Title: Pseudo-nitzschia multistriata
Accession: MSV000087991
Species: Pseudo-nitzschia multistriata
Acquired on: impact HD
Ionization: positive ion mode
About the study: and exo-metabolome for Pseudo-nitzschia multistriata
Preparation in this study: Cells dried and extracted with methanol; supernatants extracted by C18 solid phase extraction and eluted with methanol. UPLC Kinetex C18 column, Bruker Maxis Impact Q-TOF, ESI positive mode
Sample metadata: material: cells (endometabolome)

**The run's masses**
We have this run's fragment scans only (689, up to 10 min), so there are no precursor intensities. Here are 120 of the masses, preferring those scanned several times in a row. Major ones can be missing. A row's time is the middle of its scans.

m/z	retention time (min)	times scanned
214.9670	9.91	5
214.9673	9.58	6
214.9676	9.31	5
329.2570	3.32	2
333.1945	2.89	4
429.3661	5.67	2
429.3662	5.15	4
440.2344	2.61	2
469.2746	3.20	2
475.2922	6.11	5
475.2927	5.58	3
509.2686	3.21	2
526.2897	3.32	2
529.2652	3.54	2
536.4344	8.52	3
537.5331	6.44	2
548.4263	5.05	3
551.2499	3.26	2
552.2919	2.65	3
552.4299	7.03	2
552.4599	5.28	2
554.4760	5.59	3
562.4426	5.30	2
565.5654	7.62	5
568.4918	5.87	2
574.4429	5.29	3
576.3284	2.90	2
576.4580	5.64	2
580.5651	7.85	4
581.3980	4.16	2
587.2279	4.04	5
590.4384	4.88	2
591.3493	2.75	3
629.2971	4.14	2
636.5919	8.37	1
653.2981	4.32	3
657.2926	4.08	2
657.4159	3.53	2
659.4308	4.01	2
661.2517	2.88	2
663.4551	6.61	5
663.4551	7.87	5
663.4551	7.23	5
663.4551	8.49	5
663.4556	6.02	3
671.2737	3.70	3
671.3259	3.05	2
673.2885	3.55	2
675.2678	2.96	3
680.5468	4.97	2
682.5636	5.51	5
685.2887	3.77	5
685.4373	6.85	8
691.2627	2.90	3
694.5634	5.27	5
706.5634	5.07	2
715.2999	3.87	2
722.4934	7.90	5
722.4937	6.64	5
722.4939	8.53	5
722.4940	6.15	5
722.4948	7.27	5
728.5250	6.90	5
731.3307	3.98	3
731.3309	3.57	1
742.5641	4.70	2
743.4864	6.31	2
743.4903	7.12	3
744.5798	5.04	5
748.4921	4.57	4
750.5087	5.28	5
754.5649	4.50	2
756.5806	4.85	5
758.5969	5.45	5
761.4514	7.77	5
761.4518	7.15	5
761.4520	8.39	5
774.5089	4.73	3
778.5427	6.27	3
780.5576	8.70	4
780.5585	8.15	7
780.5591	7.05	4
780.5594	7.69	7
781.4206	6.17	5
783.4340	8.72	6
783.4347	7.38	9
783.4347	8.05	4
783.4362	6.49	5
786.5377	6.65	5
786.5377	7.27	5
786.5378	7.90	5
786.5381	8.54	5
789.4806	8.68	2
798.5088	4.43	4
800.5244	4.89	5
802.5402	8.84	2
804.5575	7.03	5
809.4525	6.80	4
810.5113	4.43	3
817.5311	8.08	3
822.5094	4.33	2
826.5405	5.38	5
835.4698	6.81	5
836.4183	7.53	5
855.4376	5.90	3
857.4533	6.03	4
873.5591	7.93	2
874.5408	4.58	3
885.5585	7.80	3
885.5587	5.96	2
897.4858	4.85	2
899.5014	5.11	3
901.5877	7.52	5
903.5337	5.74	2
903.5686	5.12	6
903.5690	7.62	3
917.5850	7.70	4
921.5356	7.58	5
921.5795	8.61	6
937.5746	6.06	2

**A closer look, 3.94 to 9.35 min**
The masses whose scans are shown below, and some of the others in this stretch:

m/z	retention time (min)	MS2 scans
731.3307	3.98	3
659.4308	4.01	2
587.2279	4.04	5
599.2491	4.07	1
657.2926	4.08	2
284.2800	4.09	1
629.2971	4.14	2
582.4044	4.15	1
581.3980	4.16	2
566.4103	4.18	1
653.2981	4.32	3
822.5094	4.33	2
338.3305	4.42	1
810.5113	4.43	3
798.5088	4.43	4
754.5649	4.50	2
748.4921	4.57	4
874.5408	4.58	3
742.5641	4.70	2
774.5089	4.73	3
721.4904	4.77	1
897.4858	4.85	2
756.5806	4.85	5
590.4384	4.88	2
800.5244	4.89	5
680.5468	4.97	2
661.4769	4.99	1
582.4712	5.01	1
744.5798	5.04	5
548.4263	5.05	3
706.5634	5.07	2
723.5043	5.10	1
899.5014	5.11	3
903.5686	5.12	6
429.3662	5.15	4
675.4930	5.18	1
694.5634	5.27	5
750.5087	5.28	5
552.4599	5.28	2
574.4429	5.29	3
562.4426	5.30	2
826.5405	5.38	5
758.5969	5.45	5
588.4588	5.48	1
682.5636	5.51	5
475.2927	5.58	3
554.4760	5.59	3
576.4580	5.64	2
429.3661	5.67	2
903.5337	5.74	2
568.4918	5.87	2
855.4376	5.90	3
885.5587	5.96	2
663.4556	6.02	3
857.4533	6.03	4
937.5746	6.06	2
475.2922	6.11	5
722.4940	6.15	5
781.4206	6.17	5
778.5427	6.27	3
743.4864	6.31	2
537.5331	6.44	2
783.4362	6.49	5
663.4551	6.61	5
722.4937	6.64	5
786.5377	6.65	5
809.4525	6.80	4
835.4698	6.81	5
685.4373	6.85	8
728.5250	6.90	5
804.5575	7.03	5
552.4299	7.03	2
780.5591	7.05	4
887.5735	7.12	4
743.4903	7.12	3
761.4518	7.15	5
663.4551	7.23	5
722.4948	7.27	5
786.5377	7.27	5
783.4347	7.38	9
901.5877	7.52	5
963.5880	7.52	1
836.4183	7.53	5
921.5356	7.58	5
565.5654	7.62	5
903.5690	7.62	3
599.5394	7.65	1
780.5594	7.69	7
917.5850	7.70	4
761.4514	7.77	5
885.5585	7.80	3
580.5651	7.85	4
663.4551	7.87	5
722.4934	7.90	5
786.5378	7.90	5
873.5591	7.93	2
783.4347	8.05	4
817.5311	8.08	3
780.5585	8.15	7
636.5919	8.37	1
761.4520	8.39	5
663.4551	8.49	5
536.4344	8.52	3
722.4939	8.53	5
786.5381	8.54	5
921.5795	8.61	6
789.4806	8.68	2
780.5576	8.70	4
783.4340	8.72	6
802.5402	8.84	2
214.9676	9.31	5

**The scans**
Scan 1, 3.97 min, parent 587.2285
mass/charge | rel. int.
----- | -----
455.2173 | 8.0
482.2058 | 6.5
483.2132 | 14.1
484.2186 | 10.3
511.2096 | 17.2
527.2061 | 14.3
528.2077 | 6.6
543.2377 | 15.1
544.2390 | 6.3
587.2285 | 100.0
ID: Mass differences fit CO2 to 543.2377, C2H4O2 to 527.2061. Ranked ion formulas (unconfirmed): C26H39N2O11S+, score 0.10. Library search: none.

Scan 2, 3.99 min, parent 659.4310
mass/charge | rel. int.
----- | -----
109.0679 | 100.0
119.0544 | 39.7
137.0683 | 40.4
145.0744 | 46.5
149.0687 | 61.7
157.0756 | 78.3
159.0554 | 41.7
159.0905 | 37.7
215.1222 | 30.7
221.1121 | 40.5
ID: By mass alone: 157.0756 C10H9N2+. No formula scored well. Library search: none.

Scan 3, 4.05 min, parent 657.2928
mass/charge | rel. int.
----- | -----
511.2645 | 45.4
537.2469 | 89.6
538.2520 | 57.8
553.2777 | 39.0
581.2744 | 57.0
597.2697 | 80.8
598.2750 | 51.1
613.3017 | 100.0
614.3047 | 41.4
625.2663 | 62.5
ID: Ion formula probably C36H41N4O8+. Another ion of the same compound would help confirm this.

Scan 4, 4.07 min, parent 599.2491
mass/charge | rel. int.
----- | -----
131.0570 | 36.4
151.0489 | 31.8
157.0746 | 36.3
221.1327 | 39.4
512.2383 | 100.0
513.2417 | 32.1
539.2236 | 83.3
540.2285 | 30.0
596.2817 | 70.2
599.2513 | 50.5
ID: No formula scored well. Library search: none.

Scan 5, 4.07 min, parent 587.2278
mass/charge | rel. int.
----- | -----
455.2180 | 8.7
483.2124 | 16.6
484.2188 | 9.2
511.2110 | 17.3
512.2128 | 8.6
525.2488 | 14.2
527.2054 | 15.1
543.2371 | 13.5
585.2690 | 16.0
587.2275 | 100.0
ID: Mass differences fit CO2 to 543.2371, C2H4O2 to 527.2054. No formula scored well. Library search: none.

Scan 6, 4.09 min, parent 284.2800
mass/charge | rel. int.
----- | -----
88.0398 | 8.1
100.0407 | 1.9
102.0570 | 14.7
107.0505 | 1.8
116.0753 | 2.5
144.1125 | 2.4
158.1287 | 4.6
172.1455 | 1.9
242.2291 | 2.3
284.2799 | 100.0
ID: No formula scored well. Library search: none.

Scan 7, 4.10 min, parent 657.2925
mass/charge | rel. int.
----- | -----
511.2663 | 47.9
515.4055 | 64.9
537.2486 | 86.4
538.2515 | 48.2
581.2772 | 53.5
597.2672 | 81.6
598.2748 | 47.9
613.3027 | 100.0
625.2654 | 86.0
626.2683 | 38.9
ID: Ion formula probably C36H41N4O8+. Another ion of the same compound would help confirm this.
Peak formulas, by exact mass: 511.2663 = C28H37N3O6+•; 613.3027 = C35H41N4O6+; 625.2654 = C35H37N4O7+

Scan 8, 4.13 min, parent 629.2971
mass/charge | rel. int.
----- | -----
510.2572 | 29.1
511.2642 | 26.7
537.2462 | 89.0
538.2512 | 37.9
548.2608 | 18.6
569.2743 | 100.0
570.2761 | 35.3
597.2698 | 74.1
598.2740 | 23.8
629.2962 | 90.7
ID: Mass differences fit CH4O to 597.2698, C2H4O2 to 569.2743. No formula scored well. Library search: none.

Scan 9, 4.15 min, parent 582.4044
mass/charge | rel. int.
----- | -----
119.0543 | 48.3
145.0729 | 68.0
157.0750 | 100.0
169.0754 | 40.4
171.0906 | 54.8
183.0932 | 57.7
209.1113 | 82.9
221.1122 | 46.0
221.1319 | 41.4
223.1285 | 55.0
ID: No formula scored well. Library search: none.

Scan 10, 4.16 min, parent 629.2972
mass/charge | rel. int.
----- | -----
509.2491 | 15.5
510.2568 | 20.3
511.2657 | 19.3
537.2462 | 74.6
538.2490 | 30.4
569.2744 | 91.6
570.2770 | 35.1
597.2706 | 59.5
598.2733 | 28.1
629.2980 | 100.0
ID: Mass differences fit CH4O to 597.2706, C2H4O2 to 569.2744. No formula scored well. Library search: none.

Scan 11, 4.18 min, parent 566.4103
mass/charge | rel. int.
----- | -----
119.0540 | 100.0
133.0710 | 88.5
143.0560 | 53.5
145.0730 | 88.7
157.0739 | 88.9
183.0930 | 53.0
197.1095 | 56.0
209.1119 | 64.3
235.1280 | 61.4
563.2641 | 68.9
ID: No formula scored well. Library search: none.

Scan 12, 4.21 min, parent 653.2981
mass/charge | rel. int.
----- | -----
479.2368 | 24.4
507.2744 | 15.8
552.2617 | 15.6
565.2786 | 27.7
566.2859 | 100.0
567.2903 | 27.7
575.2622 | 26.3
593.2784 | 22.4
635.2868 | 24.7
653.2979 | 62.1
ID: Likely formula C37H40N4O7 ([M+H]+, ion C37H41N4O7+).

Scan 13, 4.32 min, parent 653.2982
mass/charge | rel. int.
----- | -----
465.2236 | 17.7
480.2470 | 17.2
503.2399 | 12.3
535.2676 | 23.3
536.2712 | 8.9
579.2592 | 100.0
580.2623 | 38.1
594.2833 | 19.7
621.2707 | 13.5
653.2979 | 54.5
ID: Likely formula C37H40N4O7 ([M+H]+, ion C37H41N4O7+).
Chance of each structure for C37H40N4O7 [M+H]+: C=Cc1c2[nH]c(c1C)C=C1N=C(C(=C(O)C(=O)OC)C3=NC(=CC4=NC(=C2)C(C)=C4CC)C(C)=C3C(=O)OC)C(CCC(=O)OC)C1C, p=13%; something else, p=87%
Peak formulas, by exact mass: 503.2399 = C29H33N3O5+•; 579.2592 = C34H35N4O5+; 621.2707 = C36H37N4O6+; 653.2979 = precursor

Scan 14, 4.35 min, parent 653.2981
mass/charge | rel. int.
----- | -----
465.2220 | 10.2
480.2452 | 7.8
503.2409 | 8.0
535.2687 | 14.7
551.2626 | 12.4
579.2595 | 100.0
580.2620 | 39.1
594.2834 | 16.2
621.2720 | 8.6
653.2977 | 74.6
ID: Likely formula C37H40N4O7 ([M+H]+, ion C37H41N4O7+).
Chance of each structure for C37H40N4O7 [M+H]+: C=Cc1c2[nH]c(c1C)C=C1N=C(C(=C(O)C(=O)OC)C3=NC(=CC4=NC(=C2)C(C)=C4CC)C(C)=C3C(=O)OC)C(CCC(=O)OC)C1C, p=13%; something else, p=87%
Peak formulas, by exact mass: 465.2220 = C35H29O+; 551.2626 = C30H37N3O7+•; 579.2595 = C34H35N4O5+; 621.2720 = C36H37N4O6+; 653.2977 = precursor

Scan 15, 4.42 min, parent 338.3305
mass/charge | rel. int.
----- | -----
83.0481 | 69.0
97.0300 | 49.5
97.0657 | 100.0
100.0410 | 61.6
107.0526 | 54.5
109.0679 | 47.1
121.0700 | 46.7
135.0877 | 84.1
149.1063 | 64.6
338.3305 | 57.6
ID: No formula scored well. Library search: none.

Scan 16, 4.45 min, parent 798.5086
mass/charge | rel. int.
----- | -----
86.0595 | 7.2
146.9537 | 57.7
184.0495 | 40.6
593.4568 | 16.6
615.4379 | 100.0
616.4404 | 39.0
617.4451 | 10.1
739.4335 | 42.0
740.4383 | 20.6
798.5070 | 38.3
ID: Mass differences fit C3H9N to 739.4335. By mass alone: 86.0595 C4H8NO+. No formula scored well. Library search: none.

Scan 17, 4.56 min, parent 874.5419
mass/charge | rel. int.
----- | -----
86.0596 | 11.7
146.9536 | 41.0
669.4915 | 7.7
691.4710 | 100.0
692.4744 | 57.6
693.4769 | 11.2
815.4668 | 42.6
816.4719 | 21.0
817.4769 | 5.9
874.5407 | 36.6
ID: Mass differences fit C3H9N to 815.4668. By mass alone: 86.0596 C4H8NO+. No formula scored well. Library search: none.

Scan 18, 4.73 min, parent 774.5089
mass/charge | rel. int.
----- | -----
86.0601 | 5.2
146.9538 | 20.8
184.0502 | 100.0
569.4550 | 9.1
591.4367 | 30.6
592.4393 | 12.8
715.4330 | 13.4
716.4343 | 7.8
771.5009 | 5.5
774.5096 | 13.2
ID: Mass differences fit C3H9N to 715.4330. By mass alone: 86.0601 C4H8NO+. No formula scored well. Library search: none.

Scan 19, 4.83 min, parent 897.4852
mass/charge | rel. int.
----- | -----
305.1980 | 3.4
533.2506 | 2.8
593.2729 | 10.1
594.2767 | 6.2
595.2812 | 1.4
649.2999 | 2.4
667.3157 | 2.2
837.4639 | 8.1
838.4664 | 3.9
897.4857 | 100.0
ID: Mass differences fit C2H4O2 to 837.4639. No formula scored well. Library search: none.

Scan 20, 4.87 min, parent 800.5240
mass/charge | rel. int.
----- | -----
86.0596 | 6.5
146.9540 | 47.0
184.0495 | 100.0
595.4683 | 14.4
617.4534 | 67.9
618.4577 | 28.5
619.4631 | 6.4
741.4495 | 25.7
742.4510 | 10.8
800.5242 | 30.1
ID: Ion formula probably C44H76NNaO8P+. Likely class: Glycerophospholipids.
Peak formulas, by exact mass: 86.0596 = C4H8NO+; 800.5242 = precursor

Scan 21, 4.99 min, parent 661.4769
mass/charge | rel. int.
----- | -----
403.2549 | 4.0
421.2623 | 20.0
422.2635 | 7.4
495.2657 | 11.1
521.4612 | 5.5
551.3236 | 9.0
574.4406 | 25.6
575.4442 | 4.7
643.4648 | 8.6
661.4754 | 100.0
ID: Mass differences fit H2O to 643.4648. No formula scored well. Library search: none.

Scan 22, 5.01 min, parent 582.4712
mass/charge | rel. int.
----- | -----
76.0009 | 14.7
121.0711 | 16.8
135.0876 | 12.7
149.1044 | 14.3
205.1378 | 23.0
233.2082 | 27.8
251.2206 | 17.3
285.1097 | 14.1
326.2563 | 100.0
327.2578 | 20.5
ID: No formula scored well. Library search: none.

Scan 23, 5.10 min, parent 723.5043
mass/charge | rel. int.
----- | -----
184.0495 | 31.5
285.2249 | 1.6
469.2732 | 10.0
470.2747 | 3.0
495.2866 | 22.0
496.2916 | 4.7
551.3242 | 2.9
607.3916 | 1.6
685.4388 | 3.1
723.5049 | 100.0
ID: Ion formula probably C39H72NaO10+. This scan alone may not settle the call.

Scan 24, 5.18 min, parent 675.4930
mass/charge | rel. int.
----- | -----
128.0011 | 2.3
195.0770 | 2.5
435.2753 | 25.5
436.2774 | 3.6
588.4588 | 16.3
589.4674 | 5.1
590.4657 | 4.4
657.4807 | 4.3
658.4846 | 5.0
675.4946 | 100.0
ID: [M+Na]+ of C37H68N2O7; a weak lead is CC(C)CCCCCCCC=CCCC(=O)OC(CCCCCCCCCCCC(C)C)CC(=O)NCC(=O)NC(CO)C(=O)O or something close to it. Likely class: Carboxylic acids and derivatives.
Chance of each structure for C37H68N2O7 [M+Na]+: CC(C)CCCCCCCC=CCCC(=O)OC(CCCCCCCCCCCC(C)C)CC(=O)NCC(=O)NC(CO)C(=O)O, p=38%; CCCCCC=CCCCCCCCC(=O)OC(CCCCCCCC)CCCCCCCC(=O)NCC(=O)NC(CO)C(=O)O, p=13%; CCCCCC=CCCCCCCCC(=O)OC(CCCCCCC)CCCCCCCCC(=O)NCC(=O)NC(CO)C(=O)O (in silico), p=3%; something else, p=46%
Peak formulas, by exact mass: 195.0770 = C9H11N2O3+; 435.2753 = C25H39O6+; 588.4588 = C34H63NNaO5+; 657.4807 = C37H66N2NaO6+

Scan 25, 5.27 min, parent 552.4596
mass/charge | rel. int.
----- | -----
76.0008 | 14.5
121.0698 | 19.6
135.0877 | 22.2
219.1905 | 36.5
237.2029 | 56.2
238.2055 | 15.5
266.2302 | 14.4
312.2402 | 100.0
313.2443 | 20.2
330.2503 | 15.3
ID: No formula scored well. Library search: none.

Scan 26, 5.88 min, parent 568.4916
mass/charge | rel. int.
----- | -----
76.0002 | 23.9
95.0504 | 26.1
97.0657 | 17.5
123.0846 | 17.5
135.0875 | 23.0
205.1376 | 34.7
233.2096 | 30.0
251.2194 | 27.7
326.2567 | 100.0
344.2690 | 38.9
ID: No formula scored well. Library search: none.

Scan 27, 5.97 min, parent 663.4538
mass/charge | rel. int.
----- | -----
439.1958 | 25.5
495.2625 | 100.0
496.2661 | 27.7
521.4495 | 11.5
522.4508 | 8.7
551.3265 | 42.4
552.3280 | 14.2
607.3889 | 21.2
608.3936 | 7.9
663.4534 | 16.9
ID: Composition C42H64O4P+; not identified further. This scan alone may not settle the call.

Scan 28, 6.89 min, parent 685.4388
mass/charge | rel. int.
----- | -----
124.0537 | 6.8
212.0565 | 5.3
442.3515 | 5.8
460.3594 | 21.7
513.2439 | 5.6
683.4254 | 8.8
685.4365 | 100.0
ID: Ion formula probably C42H63NaO4P+. Another ion of the same compound would help confirm this.

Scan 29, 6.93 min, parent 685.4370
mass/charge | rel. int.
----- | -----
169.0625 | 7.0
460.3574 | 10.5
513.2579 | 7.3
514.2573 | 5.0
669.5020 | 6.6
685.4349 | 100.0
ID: Composition C42H63NaO4P+; not identified further. Another ion of the same compound would help confirm this.

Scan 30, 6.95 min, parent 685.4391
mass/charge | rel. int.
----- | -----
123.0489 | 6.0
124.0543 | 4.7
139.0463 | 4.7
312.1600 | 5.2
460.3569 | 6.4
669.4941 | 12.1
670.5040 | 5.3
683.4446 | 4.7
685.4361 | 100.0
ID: Ion formula probably C42H63NaO4P+. Another ion of the same compound would help confirm this.

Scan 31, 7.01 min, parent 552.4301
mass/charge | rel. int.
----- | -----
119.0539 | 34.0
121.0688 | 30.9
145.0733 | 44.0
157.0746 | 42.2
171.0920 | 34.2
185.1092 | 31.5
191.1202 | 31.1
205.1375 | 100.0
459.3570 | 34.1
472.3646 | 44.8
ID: By mass alone: 171.0920 C11H11N2+. No formula scored well. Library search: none.

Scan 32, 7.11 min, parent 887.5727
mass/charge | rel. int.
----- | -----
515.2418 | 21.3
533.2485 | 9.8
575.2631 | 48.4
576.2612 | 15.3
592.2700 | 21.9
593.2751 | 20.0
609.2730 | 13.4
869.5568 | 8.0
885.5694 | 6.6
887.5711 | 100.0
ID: Ion formula probably C55H75N4O6+. This scan alone may not settle the call.
Peak formulas, by exact mass: 515.2418 = C32H35O6+; 576.2612 = C36H36N2O5+•; 592.2700 = C37H38NO6+; 593.2751 = C35H37N4O5+; 869.5568 = C55H73N4O5+

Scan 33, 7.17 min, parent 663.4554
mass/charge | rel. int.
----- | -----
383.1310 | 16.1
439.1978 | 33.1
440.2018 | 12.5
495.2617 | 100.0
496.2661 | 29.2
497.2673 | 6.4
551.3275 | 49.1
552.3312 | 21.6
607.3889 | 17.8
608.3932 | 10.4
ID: Composition C42H64O4P+; not identified further. This scan alone may not settle the call.

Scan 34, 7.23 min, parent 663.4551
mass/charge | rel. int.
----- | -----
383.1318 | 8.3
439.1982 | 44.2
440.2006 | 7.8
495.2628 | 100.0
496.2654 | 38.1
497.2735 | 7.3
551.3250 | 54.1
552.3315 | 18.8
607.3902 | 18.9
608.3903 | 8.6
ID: Composition C42H64O4P+; not identified further. This scan alone may not settle the call.

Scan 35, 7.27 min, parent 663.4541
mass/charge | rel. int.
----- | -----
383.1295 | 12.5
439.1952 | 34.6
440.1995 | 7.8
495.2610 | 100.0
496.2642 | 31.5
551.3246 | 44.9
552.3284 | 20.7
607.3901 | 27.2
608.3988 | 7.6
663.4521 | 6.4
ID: Composition C42H64O4P+; not identified further. This scan alone may not settle the call.

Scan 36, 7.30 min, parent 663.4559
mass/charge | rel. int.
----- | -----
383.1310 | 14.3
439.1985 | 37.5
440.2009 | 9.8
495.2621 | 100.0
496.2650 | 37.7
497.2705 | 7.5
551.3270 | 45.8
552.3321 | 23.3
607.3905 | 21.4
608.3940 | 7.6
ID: Composition C42H64O4P+; not identified further. This scan alone may not settle the call.

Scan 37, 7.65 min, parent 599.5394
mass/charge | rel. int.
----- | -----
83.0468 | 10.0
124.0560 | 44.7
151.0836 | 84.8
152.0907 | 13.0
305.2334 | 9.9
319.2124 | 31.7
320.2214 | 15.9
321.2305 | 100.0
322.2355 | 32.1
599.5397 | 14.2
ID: No formula scored well. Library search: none.

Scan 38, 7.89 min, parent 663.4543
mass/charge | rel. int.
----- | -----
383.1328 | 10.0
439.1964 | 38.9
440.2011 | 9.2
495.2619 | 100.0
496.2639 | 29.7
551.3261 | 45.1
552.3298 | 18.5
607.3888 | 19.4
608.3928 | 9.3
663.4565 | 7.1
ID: Composition C42H64O4P+; not identified further. This scan alone may not settle the call.

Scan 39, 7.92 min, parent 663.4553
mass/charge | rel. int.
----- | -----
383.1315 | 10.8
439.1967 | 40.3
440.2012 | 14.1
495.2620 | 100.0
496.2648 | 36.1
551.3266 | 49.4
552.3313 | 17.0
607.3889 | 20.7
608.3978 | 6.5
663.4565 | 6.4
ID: Composition C42H64O4P+; not identified further. This scan alone may not settle the call.

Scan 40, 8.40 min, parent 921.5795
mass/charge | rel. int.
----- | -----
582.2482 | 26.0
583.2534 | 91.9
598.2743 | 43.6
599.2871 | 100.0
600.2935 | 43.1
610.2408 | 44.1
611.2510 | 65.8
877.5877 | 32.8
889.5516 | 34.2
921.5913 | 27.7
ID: Mass differences fit CH4O to 889.5516, CO2 to 877.5877. No formula scored well. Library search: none.

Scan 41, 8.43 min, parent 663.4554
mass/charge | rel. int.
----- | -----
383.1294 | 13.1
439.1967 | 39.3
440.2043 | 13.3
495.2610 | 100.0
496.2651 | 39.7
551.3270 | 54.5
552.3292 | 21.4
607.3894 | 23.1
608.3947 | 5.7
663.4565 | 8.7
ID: Composition C42H64O4P+; not identified further. This scan alone may not settle the call.

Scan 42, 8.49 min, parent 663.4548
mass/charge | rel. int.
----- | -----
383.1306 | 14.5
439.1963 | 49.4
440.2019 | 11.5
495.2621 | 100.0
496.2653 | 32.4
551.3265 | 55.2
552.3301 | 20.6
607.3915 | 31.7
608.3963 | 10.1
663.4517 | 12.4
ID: Composition C42H64O4P+; not identified further. This scan alone may not settle the call.

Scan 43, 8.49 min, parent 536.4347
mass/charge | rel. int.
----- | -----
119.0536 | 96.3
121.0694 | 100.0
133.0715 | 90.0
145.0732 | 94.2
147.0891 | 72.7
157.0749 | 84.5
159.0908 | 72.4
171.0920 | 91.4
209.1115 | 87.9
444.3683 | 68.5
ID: By mass alone: 171.0920 C11H11N2+. No formula scored well. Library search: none.

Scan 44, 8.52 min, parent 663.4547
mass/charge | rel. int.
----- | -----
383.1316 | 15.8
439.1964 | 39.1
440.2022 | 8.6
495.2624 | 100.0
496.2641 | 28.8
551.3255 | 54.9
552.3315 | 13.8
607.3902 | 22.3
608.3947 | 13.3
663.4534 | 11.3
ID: Composition C42H64O4P+; not identified further. This scan alone may not settle the call.

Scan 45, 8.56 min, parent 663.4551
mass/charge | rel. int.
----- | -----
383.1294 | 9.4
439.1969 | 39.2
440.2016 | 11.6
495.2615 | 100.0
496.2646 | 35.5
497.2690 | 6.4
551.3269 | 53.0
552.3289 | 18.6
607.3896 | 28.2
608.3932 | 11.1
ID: Composition C42H64O4P+; not identified further. This scan alone may not settle the call.

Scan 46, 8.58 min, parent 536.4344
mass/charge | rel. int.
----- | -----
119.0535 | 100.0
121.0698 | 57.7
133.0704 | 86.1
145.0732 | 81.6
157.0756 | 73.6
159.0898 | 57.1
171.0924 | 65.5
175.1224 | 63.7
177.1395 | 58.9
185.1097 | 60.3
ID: By mass alone: 157.0756 C10H9N2+. No formula scored well. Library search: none.

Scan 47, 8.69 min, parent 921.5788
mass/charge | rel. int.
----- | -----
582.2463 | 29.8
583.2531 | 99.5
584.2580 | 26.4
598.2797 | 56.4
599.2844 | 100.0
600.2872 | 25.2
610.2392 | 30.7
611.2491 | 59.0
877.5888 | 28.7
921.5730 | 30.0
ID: Mass differences fit CO2 to 877.5888. No formula scored well. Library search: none.

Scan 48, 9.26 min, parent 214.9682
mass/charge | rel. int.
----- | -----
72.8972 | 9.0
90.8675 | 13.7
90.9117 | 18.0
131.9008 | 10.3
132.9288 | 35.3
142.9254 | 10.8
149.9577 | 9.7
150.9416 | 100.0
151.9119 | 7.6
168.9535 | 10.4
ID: Likely inorganic or metal-containing ion.

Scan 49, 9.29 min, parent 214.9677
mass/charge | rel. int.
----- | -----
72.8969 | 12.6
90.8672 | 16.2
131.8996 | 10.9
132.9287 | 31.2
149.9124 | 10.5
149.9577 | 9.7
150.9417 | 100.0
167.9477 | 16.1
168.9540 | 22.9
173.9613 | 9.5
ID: Likely inorganic or metal-containing ion.

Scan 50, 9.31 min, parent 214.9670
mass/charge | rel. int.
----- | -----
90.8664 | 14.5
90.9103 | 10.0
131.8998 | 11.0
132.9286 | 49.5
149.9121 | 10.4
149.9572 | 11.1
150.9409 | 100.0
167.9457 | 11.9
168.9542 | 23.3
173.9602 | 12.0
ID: Likely inorganic or metal-containing ion.

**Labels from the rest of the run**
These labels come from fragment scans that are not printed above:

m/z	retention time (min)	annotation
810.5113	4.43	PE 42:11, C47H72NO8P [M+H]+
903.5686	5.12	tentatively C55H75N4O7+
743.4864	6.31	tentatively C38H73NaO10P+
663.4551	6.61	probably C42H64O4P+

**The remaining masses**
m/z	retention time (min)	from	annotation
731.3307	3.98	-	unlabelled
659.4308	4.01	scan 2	unlabelled
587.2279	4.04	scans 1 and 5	unlabelled
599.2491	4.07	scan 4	unlabelled
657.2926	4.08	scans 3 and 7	tentatively C36H41N4O8+
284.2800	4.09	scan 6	unlabelled
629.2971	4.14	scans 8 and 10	unlabelled
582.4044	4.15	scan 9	unlabelled
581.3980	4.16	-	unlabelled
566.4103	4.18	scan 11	unlabelled
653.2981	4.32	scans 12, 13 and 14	probably C37H40N4O7 [M+H]+
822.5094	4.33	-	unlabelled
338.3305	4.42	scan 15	unlabelled
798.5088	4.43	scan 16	unlabelled
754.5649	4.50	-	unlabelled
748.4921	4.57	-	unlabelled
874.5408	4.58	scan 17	unlabelled
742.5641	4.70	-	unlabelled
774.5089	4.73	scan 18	unlabelled
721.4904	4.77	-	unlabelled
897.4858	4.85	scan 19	unlabelled
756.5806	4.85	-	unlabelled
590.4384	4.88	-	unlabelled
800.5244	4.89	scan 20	tentatively C44H76NNaO8P+
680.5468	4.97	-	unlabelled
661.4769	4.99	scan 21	unlabelled
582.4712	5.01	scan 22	unlabelled
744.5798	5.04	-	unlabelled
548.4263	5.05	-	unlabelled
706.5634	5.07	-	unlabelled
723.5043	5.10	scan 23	tentatively C39H72NaO10+
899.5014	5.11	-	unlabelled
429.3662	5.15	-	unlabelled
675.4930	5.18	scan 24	tentatively CC(C)CCCCCCCC=CCCC(=O)OC(CCCCCCCCCCCC(C)C)CC(=O)NCC(=O)NC(CO)C(=O)O or an isomer, C37H68N2O7 [M+Na]+
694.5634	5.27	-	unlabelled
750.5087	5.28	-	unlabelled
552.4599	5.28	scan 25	unlabelled
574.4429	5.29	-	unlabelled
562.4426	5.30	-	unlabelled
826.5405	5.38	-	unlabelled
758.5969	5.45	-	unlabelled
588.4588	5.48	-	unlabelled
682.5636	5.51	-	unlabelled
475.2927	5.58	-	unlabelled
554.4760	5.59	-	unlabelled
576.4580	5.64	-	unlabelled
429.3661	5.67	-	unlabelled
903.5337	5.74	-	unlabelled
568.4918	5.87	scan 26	unlabelled
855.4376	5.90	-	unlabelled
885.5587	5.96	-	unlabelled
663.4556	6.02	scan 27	probably C42H64O4P+
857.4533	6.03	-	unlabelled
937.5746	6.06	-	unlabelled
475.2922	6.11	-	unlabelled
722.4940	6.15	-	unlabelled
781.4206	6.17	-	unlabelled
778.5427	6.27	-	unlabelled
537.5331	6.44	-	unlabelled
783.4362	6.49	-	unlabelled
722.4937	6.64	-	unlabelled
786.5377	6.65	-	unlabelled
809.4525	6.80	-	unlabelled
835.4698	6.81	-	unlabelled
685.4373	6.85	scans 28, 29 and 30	tentatively C42H63NaO4P+
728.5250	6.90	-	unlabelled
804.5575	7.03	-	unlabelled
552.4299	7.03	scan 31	unlabelled
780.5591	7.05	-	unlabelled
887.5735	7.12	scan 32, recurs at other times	tentatively C55H75N4O6+ (perhaps background, or a peak's tail)
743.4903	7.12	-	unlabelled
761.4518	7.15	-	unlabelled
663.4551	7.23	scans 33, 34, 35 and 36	probably C42H64O4P+
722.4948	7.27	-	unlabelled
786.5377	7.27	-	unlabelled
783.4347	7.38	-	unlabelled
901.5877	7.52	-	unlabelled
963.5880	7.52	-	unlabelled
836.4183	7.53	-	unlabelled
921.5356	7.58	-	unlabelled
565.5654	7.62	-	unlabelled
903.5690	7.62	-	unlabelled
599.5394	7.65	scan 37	unlabelled
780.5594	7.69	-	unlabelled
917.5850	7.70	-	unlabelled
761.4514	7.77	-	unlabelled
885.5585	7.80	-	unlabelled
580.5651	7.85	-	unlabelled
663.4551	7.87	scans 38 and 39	probably C42H64O4P+
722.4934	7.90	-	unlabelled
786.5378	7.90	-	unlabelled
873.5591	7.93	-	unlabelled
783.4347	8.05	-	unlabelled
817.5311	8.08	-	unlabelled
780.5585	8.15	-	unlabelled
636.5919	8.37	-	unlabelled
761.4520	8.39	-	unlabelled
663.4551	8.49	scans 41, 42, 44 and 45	probably C42H64O4P+
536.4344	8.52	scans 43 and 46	unlabelled
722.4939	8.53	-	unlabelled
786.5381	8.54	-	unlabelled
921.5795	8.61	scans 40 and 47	unlabelled
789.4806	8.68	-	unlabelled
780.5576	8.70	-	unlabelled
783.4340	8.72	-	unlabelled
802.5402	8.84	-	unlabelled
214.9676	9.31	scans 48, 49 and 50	probably an inorganic or metal-containing ion